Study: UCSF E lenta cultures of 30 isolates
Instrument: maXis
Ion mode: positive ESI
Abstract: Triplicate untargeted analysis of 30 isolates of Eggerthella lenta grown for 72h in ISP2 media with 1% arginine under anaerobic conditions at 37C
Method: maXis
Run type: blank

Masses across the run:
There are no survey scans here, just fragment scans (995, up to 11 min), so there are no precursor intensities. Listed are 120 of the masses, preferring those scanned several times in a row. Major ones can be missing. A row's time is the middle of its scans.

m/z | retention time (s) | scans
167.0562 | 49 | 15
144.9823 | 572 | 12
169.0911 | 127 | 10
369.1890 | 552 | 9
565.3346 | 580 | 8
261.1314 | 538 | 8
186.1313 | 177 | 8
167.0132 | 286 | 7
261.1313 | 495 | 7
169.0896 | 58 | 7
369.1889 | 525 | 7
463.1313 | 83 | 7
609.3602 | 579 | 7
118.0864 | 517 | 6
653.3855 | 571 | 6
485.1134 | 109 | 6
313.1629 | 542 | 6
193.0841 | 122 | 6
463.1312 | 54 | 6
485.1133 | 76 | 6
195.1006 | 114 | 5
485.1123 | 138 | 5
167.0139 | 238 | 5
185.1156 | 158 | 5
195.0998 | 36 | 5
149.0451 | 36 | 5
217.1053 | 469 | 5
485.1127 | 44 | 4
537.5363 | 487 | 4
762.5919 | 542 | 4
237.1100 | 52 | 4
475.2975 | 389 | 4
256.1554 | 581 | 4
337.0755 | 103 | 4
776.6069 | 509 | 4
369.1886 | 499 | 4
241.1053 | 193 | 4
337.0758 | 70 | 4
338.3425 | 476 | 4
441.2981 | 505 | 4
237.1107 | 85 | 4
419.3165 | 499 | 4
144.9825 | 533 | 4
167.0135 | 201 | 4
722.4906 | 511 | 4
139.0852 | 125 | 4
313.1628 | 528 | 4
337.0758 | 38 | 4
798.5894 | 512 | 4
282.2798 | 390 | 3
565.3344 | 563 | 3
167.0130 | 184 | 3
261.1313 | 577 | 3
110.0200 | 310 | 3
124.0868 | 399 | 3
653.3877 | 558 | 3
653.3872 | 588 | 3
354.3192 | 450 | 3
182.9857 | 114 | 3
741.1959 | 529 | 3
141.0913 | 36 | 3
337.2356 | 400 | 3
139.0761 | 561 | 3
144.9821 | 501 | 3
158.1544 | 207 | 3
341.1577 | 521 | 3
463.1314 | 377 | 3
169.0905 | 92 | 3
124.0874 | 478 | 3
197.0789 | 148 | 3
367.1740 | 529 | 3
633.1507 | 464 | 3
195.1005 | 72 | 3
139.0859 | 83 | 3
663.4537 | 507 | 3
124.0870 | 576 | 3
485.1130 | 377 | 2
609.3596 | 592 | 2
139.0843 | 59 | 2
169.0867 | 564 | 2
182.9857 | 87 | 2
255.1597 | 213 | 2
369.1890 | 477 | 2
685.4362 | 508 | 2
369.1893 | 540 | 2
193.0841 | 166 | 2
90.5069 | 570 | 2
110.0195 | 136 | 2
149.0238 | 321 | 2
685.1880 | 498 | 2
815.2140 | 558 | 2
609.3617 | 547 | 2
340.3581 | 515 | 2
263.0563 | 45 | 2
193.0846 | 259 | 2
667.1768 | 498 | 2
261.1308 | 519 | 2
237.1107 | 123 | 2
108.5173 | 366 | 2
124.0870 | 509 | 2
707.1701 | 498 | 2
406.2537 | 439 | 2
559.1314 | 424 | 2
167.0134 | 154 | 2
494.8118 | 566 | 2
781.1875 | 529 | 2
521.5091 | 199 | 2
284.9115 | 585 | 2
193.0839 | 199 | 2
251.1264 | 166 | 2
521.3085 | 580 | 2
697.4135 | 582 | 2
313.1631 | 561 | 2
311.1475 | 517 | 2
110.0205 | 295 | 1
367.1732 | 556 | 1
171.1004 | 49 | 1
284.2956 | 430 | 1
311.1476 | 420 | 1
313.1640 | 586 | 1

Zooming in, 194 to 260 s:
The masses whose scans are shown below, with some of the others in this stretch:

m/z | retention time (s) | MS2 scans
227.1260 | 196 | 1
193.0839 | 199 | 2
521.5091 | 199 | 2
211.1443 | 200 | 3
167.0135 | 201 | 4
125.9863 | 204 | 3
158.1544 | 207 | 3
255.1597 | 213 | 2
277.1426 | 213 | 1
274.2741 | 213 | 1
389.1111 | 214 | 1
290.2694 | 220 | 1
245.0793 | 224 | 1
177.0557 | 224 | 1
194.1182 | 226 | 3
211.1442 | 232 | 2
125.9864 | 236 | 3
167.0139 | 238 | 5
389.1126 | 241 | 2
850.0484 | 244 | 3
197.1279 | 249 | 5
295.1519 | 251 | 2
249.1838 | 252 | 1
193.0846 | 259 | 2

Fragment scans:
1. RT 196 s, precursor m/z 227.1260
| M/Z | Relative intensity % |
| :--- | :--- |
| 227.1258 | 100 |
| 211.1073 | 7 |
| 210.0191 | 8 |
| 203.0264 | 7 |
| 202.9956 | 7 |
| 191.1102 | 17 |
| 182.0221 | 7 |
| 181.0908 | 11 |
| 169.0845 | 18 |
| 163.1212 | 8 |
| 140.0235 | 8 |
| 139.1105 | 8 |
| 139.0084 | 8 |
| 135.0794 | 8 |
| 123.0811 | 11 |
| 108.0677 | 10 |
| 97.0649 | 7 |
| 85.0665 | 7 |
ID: No confident match or formula.

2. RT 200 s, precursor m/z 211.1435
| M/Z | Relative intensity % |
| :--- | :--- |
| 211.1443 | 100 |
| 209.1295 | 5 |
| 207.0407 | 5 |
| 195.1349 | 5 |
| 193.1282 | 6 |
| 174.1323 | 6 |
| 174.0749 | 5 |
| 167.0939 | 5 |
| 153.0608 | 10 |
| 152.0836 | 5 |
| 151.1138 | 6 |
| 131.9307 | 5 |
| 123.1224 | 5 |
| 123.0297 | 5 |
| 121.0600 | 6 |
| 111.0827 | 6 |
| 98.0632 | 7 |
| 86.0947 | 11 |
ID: The ion is C11H19N2O2+. A better scan would help confirm this.

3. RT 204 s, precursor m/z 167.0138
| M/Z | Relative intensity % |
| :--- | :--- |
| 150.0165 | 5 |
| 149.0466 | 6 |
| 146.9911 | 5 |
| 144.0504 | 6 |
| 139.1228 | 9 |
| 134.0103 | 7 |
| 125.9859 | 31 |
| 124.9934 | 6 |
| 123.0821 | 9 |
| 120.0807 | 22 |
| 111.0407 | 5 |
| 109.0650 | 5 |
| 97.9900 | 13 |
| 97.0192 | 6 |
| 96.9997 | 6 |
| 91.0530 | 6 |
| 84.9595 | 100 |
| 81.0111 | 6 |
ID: Reads as inorganic or metal-containing ion. A better scan would help confirm this.

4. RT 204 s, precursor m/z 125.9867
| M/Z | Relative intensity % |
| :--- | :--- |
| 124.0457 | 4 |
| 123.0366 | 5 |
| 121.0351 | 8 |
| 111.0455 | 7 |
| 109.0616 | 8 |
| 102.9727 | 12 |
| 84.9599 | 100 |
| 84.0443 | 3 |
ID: Probably not a sample metabolite as such: calcium adduct ion, CaC3H4NO2+.

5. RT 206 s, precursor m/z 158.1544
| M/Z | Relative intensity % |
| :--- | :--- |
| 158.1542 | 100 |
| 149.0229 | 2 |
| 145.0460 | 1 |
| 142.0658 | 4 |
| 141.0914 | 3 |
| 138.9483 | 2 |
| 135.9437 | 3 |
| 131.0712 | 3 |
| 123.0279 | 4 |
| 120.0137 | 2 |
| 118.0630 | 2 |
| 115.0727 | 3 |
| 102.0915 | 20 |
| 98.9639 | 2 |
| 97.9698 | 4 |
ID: C9H20NO+; most likely C9H19NO as [M+H]+. No structure assigned.

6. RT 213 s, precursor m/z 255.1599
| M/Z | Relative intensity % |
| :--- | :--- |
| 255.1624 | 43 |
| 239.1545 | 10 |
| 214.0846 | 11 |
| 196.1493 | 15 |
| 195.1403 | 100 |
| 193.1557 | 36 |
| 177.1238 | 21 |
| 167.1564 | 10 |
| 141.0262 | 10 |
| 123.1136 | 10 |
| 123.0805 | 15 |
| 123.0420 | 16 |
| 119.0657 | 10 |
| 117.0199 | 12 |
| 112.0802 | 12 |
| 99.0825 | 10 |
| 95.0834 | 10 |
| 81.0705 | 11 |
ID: Best ion formula, uncertain: C14H23O4+. Some main peaks are unassigned, so the spectrum may be mixed.

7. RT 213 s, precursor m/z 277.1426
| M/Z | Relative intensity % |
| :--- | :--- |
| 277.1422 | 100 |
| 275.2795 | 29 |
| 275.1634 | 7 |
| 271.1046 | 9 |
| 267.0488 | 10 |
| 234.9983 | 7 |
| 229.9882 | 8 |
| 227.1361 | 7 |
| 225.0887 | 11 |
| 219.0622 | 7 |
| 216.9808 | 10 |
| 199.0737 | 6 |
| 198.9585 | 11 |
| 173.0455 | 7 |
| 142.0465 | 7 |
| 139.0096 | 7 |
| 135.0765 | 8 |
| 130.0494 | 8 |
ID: The ion is C14H22NaO4+. This ion alone may not settle the call.

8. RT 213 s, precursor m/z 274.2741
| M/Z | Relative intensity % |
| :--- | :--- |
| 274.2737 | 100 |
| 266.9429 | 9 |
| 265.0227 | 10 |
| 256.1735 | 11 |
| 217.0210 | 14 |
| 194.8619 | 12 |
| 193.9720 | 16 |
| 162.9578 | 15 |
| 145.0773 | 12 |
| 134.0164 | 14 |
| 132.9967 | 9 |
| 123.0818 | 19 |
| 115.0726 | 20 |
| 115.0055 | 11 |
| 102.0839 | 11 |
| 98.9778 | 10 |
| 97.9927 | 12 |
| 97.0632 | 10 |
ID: Best ion formula, uncertain: C16H36NO2+.

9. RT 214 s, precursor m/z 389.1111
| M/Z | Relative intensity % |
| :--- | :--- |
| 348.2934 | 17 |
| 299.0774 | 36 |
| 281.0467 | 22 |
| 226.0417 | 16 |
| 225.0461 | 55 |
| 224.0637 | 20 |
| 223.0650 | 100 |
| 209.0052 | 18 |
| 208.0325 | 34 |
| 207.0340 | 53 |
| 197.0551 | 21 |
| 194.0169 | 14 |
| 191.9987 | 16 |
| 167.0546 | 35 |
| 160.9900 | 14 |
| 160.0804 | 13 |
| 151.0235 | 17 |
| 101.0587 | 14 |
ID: Reads as siloxane background ion.

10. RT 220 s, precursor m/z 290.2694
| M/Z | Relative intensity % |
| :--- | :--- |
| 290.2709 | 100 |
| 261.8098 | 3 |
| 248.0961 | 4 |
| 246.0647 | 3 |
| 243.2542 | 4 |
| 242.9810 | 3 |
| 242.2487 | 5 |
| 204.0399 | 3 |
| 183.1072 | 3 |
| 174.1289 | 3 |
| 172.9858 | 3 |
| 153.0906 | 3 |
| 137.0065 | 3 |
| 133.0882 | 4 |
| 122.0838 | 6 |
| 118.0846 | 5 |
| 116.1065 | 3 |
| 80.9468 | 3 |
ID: Best ion formula, uncertain: C16H36NO3+. A better scan would help confirm this.

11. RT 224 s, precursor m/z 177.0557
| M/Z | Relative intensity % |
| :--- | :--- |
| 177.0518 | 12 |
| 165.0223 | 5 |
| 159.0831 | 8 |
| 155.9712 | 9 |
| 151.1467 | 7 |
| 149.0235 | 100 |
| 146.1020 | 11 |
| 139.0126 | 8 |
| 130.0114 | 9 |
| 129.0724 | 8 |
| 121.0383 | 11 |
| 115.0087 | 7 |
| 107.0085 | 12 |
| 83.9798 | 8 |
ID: Tentatively Monoethyl phthalate, CCOC(=O)c1ccccc1C(=O)O (C10H10O4, [M+H-H2O]+). A better scan would help confirm this.
Annotated peaks:
  149.0235: C8H5O3+
Structure candidates for C10H10O4 [M+H-H2O]+, most likely first:
  Monoethyl phthalate, CCOC(=O)c1ccccc1C(=O)O: 70%
  not listed: 30%

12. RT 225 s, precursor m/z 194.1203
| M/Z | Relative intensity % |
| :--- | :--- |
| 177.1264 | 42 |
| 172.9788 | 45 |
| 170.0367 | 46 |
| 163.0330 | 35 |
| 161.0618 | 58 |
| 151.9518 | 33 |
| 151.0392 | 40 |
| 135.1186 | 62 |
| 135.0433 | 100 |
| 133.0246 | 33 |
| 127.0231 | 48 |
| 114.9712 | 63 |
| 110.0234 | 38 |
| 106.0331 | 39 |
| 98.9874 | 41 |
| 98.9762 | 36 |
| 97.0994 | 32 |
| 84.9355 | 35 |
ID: No confident match or formula.

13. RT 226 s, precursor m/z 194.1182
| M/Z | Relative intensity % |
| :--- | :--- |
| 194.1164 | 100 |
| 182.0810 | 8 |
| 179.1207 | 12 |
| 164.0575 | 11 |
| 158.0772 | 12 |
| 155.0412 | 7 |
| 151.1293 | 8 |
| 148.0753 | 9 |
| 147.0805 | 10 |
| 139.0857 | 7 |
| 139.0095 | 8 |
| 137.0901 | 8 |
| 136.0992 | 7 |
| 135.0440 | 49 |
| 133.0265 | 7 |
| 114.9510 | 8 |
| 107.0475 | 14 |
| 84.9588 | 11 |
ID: C11H16NO2+; most likely C11H15NO2 as [M+H]+. No structure assigned.

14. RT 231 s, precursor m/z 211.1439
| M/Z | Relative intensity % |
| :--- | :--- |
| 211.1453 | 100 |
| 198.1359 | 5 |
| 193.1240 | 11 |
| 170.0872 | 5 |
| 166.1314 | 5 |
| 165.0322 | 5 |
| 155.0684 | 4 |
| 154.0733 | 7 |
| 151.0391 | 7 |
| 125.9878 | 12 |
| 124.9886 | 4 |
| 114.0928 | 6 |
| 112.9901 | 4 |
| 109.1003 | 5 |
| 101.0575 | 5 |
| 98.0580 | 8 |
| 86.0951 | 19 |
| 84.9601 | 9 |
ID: The ion is C11H19N2O2+. A better scan would help confirm this.

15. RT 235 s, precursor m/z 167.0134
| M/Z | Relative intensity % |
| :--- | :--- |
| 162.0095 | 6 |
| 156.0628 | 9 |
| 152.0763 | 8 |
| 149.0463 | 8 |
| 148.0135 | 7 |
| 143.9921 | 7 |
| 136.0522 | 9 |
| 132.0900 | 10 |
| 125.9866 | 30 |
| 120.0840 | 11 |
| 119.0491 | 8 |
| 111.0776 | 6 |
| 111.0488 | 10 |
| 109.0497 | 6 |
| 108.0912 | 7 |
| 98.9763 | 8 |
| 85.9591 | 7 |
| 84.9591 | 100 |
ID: Probably not a sample metabolite as such: calcium adduct ion, CaC5H7N2O2+. A better scan would help confirm this.

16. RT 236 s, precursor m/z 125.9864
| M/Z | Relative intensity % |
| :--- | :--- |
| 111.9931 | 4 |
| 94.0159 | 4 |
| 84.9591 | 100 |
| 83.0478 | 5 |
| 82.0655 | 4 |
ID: Probably not a sample metabolite as such: calcium adduct ion, CaC3H4NO2+.

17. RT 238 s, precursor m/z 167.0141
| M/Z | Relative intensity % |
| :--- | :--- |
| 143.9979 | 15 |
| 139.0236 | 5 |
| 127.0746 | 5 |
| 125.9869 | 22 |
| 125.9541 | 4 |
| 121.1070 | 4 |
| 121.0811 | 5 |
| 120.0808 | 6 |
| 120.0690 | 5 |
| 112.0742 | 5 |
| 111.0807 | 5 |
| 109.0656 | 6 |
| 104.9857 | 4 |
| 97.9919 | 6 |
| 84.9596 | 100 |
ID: Probably not a sample metabolite as such: manganese adduct ion, MnC6H10NO+.

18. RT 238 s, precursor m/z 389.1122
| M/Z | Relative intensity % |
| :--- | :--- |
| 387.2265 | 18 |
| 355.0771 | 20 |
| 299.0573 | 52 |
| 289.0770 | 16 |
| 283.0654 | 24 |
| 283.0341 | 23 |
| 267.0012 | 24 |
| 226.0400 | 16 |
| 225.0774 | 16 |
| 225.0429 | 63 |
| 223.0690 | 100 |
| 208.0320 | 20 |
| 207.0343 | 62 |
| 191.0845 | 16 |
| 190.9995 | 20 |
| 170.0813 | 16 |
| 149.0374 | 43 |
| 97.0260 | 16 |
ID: Reads as siloxane background ion.

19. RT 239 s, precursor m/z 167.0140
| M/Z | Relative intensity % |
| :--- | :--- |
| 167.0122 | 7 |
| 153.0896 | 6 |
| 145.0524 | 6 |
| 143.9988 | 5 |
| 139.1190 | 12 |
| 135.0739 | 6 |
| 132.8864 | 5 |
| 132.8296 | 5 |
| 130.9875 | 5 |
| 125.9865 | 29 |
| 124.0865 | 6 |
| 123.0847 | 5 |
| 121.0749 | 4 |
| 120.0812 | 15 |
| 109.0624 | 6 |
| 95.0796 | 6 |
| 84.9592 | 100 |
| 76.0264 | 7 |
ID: Reads as inorganic or metal-containing ion. A better scan would help confirm this.

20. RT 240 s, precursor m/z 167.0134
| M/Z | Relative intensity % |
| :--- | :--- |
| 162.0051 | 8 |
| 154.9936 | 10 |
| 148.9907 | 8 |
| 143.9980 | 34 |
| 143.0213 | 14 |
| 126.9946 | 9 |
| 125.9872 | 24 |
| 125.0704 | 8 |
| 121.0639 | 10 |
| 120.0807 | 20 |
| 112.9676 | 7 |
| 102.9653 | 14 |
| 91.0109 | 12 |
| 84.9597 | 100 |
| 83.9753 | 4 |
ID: Reads as inorganic or metal-containing ion.

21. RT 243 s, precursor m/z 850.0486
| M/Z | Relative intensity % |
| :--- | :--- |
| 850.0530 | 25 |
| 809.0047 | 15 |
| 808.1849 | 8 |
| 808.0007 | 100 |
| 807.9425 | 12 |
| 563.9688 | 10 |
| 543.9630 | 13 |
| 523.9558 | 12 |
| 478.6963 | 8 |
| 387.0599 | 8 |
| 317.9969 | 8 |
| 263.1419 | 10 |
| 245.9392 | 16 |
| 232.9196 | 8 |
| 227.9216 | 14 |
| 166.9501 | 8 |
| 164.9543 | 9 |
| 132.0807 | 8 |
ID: Neutral losses: C3H6 to 808.0007. Low-mass fragments fit 132.0807 C9H10N+.

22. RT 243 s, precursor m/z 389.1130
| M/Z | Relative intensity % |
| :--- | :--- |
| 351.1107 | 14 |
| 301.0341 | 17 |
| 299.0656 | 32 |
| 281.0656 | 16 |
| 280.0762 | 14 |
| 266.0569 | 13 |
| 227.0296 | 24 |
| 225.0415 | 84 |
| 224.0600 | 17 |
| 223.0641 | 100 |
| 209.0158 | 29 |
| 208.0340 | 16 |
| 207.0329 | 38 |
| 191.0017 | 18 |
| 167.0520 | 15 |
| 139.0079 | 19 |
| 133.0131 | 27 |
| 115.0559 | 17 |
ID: Reads as siloxane background ion.

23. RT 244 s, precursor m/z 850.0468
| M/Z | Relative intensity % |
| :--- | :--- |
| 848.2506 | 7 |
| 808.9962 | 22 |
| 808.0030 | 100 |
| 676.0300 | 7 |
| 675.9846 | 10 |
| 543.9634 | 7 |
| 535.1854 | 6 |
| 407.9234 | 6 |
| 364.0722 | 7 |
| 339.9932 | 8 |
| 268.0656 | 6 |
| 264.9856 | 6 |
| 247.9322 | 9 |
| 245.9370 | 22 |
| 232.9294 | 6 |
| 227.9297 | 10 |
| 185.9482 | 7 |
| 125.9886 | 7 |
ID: Neutral losses: C3H6 to 808.0030.

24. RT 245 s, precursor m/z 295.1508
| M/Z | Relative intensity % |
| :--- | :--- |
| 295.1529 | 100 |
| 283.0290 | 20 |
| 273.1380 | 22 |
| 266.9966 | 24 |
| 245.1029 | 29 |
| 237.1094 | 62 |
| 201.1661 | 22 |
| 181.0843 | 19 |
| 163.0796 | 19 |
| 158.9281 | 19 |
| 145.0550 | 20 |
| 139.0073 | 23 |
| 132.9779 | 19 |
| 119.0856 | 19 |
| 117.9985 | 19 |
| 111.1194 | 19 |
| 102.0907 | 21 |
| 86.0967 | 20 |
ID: Low-mass fragments fit 119.0856 C9H11+, 86.0967 C5H12N+. Possible markers: 86.0967 (leucine or isoleucine immonium).

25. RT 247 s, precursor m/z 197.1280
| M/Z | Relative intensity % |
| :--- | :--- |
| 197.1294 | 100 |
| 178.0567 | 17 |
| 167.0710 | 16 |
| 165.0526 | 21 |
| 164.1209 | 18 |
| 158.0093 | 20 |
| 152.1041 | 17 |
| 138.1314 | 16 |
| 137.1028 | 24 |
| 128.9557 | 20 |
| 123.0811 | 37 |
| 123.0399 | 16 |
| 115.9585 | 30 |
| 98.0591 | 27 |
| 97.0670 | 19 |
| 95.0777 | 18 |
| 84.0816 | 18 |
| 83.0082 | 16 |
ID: Best ion formula, uncertain: C10H17N2O2+. A better scan would help confirm this. Some main peaks are unassigned, so the spectrum may be mixed.

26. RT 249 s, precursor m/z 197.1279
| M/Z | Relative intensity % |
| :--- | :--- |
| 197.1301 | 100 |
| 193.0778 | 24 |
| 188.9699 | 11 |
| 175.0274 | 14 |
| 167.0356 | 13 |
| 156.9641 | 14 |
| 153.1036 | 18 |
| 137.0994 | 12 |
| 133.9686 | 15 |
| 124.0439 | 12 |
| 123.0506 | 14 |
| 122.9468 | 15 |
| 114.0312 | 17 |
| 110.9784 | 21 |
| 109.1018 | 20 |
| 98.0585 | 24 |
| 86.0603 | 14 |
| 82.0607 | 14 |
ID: Best ion formula, uncertain: C10H17N2O2+. A better scan would help confirm this. Some main peaks are unassigned, so the spectrum may be mixed.

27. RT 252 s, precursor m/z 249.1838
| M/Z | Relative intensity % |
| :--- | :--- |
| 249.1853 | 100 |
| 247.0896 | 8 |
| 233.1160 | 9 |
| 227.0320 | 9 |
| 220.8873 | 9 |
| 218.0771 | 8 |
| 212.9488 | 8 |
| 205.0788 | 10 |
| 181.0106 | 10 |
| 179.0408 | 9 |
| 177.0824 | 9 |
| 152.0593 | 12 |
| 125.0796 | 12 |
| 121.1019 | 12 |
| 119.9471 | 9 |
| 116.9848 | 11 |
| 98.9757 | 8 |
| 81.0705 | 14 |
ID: Low-mass fragments fit 121.1019 C9H13+, 81.0705 C6H9+.

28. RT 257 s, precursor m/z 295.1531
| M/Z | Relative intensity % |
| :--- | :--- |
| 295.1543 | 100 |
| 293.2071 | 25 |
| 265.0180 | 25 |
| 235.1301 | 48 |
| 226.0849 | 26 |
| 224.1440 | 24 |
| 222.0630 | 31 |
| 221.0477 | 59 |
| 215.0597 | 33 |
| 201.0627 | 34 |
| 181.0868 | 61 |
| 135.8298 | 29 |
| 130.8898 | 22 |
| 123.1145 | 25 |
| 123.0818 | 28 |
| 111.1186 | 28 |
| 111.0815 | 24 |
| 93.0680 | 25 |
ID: Best ion formula, uncertain: C16H23O5+. The call may need more than this one scan. Some main peaks are unassigned, so the spectrum may be mixed.

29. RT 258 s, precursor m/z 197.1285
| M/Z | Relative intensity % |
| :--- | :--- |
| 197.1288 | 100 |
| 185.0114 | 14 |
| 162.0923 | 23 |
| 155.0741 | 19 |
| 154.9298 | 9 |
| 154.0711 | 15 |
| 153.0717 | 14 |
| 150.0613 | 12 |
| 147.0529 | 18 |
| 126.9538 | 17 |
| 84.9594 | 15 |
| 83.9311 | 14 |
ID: Best ion formula, uncertain: C10H17N2O2+. A better scan would help confirm this.

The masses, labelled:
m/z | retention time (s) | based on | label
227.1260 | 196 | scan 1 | unknown
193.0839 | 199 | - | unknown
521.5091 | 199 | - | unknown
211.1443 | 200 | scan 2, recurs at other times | probably C11H19N2O2+ (perhaps background, or a peak's tail)
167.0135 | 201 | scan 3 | probably an inorganic or metal-containing ion
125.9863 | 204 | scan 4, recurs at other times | probably a calcium adduct ion (perhaps background, or a peak's tail)
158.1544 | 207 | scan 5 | probably C9H19NO [M+H]+
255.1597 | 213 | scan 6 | tentatively C14H23O4+ (the spectrum may be mixed)
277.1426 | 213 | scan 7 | probably C14H22NaO4+
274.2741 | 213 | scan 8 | tentatively C16H36NO2+
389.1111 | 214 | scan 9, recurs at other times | probably a siloxane background ion (perhaps background, or a peak's tail)
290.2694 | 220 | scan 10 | tentatively C16H36NO3+
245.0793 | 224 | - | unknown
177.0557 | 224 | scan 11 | tentatively Monoethyl phthalate, C10H10O4 [M+H-H2O]+, usually a lab contaminant
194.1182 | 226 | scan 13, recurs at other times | probably C11H15NO2 [M+H]+ (perhaps background, or a peak's tail)
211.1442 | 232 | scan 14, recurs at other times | probably C11H19N2O2+ (perhaps background, or a peak's tail)
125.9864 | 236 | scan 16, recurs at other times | probably a calcium adduct ion (perhaps background, or a peak's tail)
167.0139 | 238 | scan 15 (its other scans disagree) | probably a calcium adduct ion
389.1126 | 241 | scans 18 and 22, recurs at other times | probably a siloxane background ion (perhaps background, or a peak's tail)
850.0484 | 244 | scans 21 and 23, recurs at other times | unknown (perhaps background, or a peak's tail)
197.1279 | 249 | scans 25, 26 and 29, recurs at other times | tentatively C10H17N2O2+ (the spectrum may be mixed) (perhaps background, or a peak's tail)
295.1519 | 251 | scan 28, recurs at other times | tentatively C16H23O5+ (the spectrum may be mixed) (perhaps background, or a peak's tail)
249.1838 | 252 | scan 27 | unknown
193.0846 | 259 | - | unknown